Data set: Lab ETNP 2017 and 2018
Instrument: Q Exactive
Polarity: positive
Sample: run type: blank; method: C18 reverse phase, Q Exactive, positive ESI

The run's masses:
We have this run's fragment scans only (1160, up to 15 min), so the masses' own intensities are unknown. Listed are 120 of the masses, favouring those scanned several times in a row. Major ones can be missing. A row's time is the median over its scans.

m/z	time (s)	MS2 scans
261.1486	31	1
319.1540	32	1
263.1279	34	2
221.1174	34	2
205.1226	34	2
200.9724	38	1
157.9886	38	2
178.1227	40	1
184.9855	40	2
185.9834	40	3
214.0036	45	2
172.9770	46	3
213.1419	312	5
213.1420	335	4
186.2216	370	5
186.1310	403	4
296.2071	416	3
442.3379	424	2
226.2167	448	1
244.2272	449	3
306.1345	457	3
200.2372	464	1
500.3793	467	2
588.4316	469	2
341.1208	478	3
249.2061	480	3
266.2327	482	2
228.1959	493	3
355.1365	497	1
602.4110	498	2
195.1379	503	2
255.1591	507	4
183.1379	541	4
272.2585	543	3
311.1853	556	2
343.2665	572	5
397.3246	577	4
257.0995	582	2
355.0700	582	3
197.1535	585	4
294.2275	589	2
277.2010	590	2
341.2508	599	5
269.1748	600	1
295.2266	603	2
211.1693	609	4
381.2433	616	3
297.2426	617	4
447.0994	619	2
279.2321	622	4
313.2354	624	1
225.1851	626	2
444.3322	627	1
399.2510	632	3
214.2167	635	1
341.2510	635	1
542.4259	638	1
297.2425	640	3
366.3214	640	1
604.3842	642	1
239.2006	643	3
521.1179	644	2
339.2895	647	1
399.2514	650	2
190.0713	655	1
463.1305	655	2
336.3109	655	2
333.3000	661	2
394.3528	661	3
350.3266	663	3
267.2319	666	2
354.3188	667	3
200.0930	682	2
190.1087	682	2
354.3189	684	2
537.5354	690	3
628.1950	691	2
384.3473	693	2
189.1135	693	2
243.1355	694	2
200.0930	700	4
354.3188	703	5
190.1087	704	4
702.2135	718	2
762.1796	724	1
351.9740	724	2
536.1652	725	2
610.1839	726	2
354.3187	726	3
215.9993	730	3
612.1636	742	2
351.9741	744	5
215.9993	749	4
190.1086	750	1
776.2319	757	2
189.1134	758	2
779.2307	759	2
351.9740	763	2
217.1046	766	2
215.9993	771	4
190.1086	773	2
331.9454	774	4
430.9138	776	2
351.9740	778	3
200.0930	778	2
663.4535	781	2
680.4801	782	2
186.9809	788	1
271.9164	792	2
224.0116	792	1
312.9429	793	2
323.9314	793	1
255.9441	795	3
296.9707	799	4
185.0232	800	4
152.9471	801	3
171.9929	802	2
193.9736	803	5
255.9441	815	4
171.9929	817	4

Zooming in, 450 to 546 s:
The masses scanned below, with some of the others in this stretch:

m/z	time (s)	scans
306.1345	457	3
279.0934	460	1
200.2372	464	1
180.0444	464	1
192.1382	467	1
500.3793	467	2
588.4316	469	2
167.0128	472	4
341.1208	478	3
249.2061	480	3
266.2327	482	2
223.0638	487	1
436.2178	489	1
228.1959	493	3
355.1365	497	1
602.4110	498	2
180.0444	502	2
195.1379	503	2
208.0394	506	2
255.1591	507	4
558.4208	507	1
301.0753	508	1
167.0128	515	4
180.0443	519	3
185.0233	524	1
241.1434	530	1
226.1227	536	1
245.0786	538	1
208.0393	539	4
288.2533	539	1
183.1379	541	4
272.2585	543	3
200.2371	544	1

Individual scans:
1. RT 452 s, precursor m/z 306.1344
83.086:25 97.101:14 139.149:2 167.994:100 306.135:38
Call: Ion formula probably C17H24NS2+. (p = 0.51).
Peak assignments: 306.135: C17H24NS2+ precursor; 167.994: C7H6NS2+; 97.101: C7H13+; 83.086: C6H11+

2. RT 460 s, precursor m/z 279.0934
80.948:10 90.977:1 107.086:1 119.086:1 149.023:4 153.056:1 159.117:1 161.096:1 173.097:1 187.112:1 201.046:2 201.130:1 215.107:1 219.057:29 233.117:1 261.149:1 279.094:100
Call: Ion formula probably C18H16OP+.

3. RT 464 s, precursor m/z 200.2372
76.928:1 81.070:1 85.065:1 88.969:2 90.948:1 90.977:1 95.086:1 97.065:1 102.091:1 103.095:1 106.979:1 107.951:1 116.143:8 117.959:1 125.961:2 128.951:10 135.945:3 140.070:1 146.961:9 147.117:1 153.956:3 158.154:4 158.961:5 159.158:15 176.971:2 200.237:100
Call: Ion formula probably C13H30N+. This spectrum alone may not be enough to confirm it.

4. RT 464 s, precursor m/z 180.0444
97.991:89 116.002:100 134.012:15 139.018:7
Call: Probably not a sample metabolite as such: calcium adduct ion, CaC6H10N3O+. (p = 0.90)

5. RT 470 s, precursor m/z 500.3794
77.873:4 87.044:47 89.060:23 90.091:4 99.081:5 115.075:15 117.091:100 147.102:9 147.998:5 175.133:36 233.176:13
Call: [M+NH4]+ of C24H50O9, probably PPG (8), CC(O)COC(C)COC(C)COC(C)COC(C)COC(C)COC(C)COC(C)CO. (p = 0.72). Class: Organooxygen compounds.
Possible structures for C24H50O9 [M+NH4]+ (probability): PPG (8), CC(O)COC(C)COC(C)COC(C)COC(C)COC(C)COC(C)COC(C)CO 72%; OCCCOCCCOCCCOCCCOCCCOCCCOCCCOCCCO 5%; CC(O)COC(C)COC(C)COC(C)COCC(C)OCC(C)OCC(C)OCC(C)O 4%; none of these 19%
Peak assignments: 233.176: C12H25O4+; 175.133: C9H19O3+; 147.102: C7H15O3+; 117.091: C6H13O2+; 115.075: C6H11O2+; 99.081: C6H11O+; 89.060: C4H9O2+; 87.044: C4H7O2+

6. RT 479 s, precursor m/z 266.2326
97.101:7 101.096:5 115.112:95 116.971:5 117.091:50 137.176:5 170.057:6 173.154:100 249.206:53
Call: [M+NH4]+ of C13H28O4, probably Tri(propylene glycol) butyl ether, CCCCOCC(C)OCC(C)OCC(C)O. (p = 0.71). Class: Organooxygen compounds.
Possible structures for C13H28O4 [M+NH4]+ (probability): Tri(propylene glycol) butyl ether, CCCCOCC(C)OCC(C)OCC(C)O 71%; 3-[3-(3-butoxypropoxy)propoxy]propan-1-ol, CCCCOCCCOCCCOCCCO 8%; none of these 21%
Peak assignments: 249.206: C13H29O4+; 173.154: C10H21O2+; 117.091: C6H13O2+; 115.112: C7H15O+; 101.096: C6H13O+; 97.101: C7H13+

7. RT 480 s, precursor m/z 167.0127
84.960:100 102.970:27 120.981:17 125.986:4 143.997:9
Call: Reads as inorganic or metal-containing ion. (p = 0.80)

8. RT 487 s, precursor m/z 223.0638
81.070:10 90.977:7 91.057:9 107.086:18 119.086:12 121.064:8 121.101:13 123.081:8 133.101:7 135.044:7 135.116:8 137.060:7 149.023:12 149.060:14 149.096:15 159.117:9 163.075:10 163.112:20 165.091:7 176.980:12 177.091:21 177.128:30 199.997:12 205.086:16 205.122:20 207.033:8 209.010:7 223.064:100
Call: Ion formula probably C9H19S3+. This scan alone may not settle the call.

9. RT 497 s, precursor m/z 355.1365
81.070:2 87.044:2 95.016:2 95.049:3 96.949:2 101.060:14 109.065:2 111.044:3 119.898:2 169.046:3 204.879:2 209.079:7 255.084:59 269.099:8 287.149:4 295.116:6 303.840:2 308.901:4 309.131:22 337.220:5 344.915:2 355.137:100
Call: Ion formula probably C15H24NaO8+. (p = 0.84).
Peak assignments: 355.137: C15H24NaO8+ precursor; 309.131: C14H22NaO6+; 295.116: C13H20NaO6+; 287.149: C14H23O6+; 269.099: C11H18NaO6+; 255.084: C10H16NaO6+; 209.079: C9H14NaO4+; 111.044: C6H7O2+; 109.065: C7H9O+; 101.060: C5H9O2+; 95.049: C6H7O+; 87.044: C4H7O2+

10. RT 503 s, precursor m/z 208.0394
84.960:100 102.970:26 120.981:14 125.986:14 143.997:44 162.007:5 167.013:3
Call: Probably not a sample metabolite as such: calcium adduct ion, CaC7H10N3O2+. (p = 0.80)

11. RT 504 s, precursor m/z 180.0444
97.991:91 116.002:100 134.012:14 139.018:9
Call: Probably not a sample metabolite as such: calcium adduct ion, CaC6H10N3O+. (p = 0.90)

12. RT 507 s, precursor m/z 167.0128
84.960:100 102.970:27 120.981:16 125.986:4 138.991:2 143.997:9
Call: Reads as inorganic or metal-containing ion. (p = 0.80)

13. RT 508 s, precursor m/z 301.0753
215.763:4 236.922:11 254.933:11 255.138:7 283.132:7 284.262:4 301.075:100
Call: Ion formula probably C14H13N4O2S+.

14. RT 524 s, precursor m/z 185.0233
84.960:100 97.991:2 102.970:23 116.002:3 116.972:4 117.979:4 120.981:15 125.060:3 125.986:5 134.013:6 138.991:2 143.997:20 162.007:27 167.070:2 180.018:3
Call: Probably not a sample metabolite as such: calcium adduct ion, CaC5H9N2O3+. (p = 0.93)

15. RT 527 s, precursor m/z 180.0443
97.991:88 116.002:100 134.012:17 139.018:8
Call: Probably not a sample metabolite as such: calcium adduct ion, CaC6H10N3O+. (p = 0.90)

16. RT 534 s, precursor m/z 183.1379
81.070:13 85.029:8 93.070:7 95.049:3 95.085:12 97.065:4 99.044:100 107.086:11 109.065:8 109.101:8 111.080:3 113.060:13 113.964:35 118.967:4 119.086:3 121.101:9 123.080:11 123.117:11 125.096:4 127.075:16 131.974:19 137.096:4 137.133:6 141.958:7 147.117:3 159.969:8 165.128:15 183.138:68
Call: Likely formula C11H18O2 ([M+H]+, ion C11H19O2+). (p = 0.89).
Peak assignments: 183.138: C11H19O2+ precursor; 165.128: C11H17O+; 137.133: C10H17+; 137.096: C9H13O+; 127.075: C7H11O2+; 123.117: C9H15+; 123.080: C8H11O+; 121.101: C9H13+; 113.060: C6H9O2+; 109.101: C8H13+; 109.065: C7H9O+; 107.086: C8H11+; 99.044: C5H7O2+; 95.085: C7H11+; 93.070: C7H9+; 85.029: C4H5O2+; 81.070: C6H9+

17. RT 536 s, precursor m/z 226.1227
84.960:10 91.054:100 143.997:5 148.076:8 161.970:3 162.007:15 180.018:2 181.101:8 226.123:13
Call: Ion formula probably C15H16NO+. (p = 0.82).
Peak assignments: 226.123: C15H16NO+ precursor; 181.101: C14H13+; 148.076: C9H10NO+; 91.054: C7H7+

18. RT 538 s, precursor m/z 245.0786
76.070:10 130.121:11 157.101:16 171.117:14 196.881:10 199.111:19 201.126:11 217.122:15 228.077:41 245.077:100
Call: Composition C12H14NaO4+; not identified further. This scan alone may not settle the call.

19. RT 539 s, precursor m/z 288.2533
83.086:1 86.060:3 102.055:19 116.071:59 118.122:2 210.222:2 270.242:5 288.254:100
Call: [M+H]+ of C16H33NO3; a weak lead is 2-(dodecylamino)-3-hydroxybutanoic acid, CCCCCCCCCCCCNC(C(=O)O)C(C)O or something close to it. (p = 0.59).
Peak assignments: 288.254: C16H34NO3+ precursor; 270.242: C16H32NO2+; 116.071: C5H10NO2+; 102.055: C4H8NO2+; 86.060: C4H8NO+

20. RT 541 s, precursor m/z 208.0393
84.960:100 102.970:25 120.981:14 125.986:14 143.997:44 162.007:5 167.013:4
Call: Probably not a sample metabolite as such: calcium adduct ion, CaC7H10N3O2+. (p = 0.80)

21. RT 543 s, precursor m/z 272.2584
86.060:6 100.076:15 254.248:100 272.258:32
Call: Likely formula C16H33NO2 ([M+H]+, ion C16H34NO2+). (p = 0.81).
Possible structures for C16H33NO2 [M+H]+ (probability): CCCCCCCCCCCCN1CCOC(O)C1 (in silico) 11%; none of these 89%
Peak assignments: 272.258: C16H34NO2+ precursor; 254.248: C16H32NO+; 100.076: C5H10NO+; 86.060: C4H8NO+

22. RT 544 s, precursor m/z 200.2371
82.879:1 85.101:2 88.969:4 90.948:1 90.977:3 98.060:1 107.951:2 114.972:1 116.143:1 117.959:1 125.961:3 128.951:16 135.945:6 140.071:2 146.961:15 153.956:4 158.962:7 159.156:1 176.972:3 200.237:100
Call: Ion formula probably C13H30N+. This spectrum alone may not be enough to confirm it.

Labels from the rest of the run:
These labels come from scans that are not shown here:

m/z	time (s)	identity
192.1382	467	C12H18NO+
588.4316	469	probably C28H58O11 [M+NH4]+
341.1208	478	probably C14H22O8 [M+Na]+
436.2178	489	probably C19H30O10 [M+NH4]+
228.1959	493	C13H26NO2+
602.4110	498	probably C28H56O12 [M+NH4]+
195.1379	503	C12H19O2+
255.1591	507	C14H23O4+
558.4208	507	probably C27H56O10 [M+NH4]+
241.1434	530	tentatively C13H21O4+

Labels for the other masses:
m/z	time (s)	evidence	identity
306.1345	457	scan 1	tentatively C17H24NS2+
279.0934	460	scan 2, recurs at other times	tentatively C18H16OP+ (perhaps background, or a peak's tail)
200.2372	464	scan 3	tentatively C13H30N+
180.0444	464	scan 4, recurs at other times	probably a calcium adduct ion (perhaps background, or a peak's tail)
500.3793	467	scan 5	likely PPG (8), C24H50O9 [M+NH4]+, usually a lab contaminant
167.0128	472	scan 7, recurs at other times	probably an inorganic or metal-containing ion (perhaps background, or a peak's tail)
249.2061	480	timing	probably [M+H]+ of the molecule that gives 266.2327 (likely Tri(propylene glycol) butyl ether), usually a lab contaminant
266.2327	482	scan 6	likely Tri(propylene glycol) butyl ether, C13H28O4 [M+NH4]+, usually a lab contaminant
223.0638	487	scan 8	tentatively C9H19S3+
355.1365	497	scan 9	tentatively C15H24NaO8+
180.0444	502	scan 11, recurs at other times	probably a calcium adduct ion (perhaps background, or a peak's tail)
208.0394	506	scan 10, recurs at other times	probably a calcium adduct ion (perhaps background, or a peak's tail)
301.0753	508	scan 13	tentatively C14H13N4O2S+
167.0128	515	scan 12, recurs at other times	probably an inorganic or metal-containing ion (perhaps background, or a peak's tail)
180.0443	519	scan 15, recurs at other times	probably a calcium adduct ion (perhaps background, or a peak's tail)
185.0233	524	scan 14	probably a calcium adduct ion
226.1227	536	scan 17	tentatively C15H16NO+
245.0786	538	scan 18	probably C12H14NaO4+
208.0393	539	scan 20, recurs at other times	probably a calcium adduct ion (perhaps background, or a peak's tail)
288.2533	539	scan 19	tentatively 2-(dodecylamino)-3-hydroxybutanoic acid or an isomer, C16H33NO3 [M+H]+
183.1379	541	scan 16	probably C11H18O2 [M+H]+
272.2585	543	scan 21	probably C16H33NO2 [M+H]+
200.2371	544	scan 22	tentatively C13H30N+

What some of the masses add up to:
- At 482 s, 2 masses probably come from one molecule, likely Tri(propylene glycol) butyl ether (C13H28O4), usually a lab contaminant: 266.2327 [M+NH4]+ and 249.2061 [M+H]+.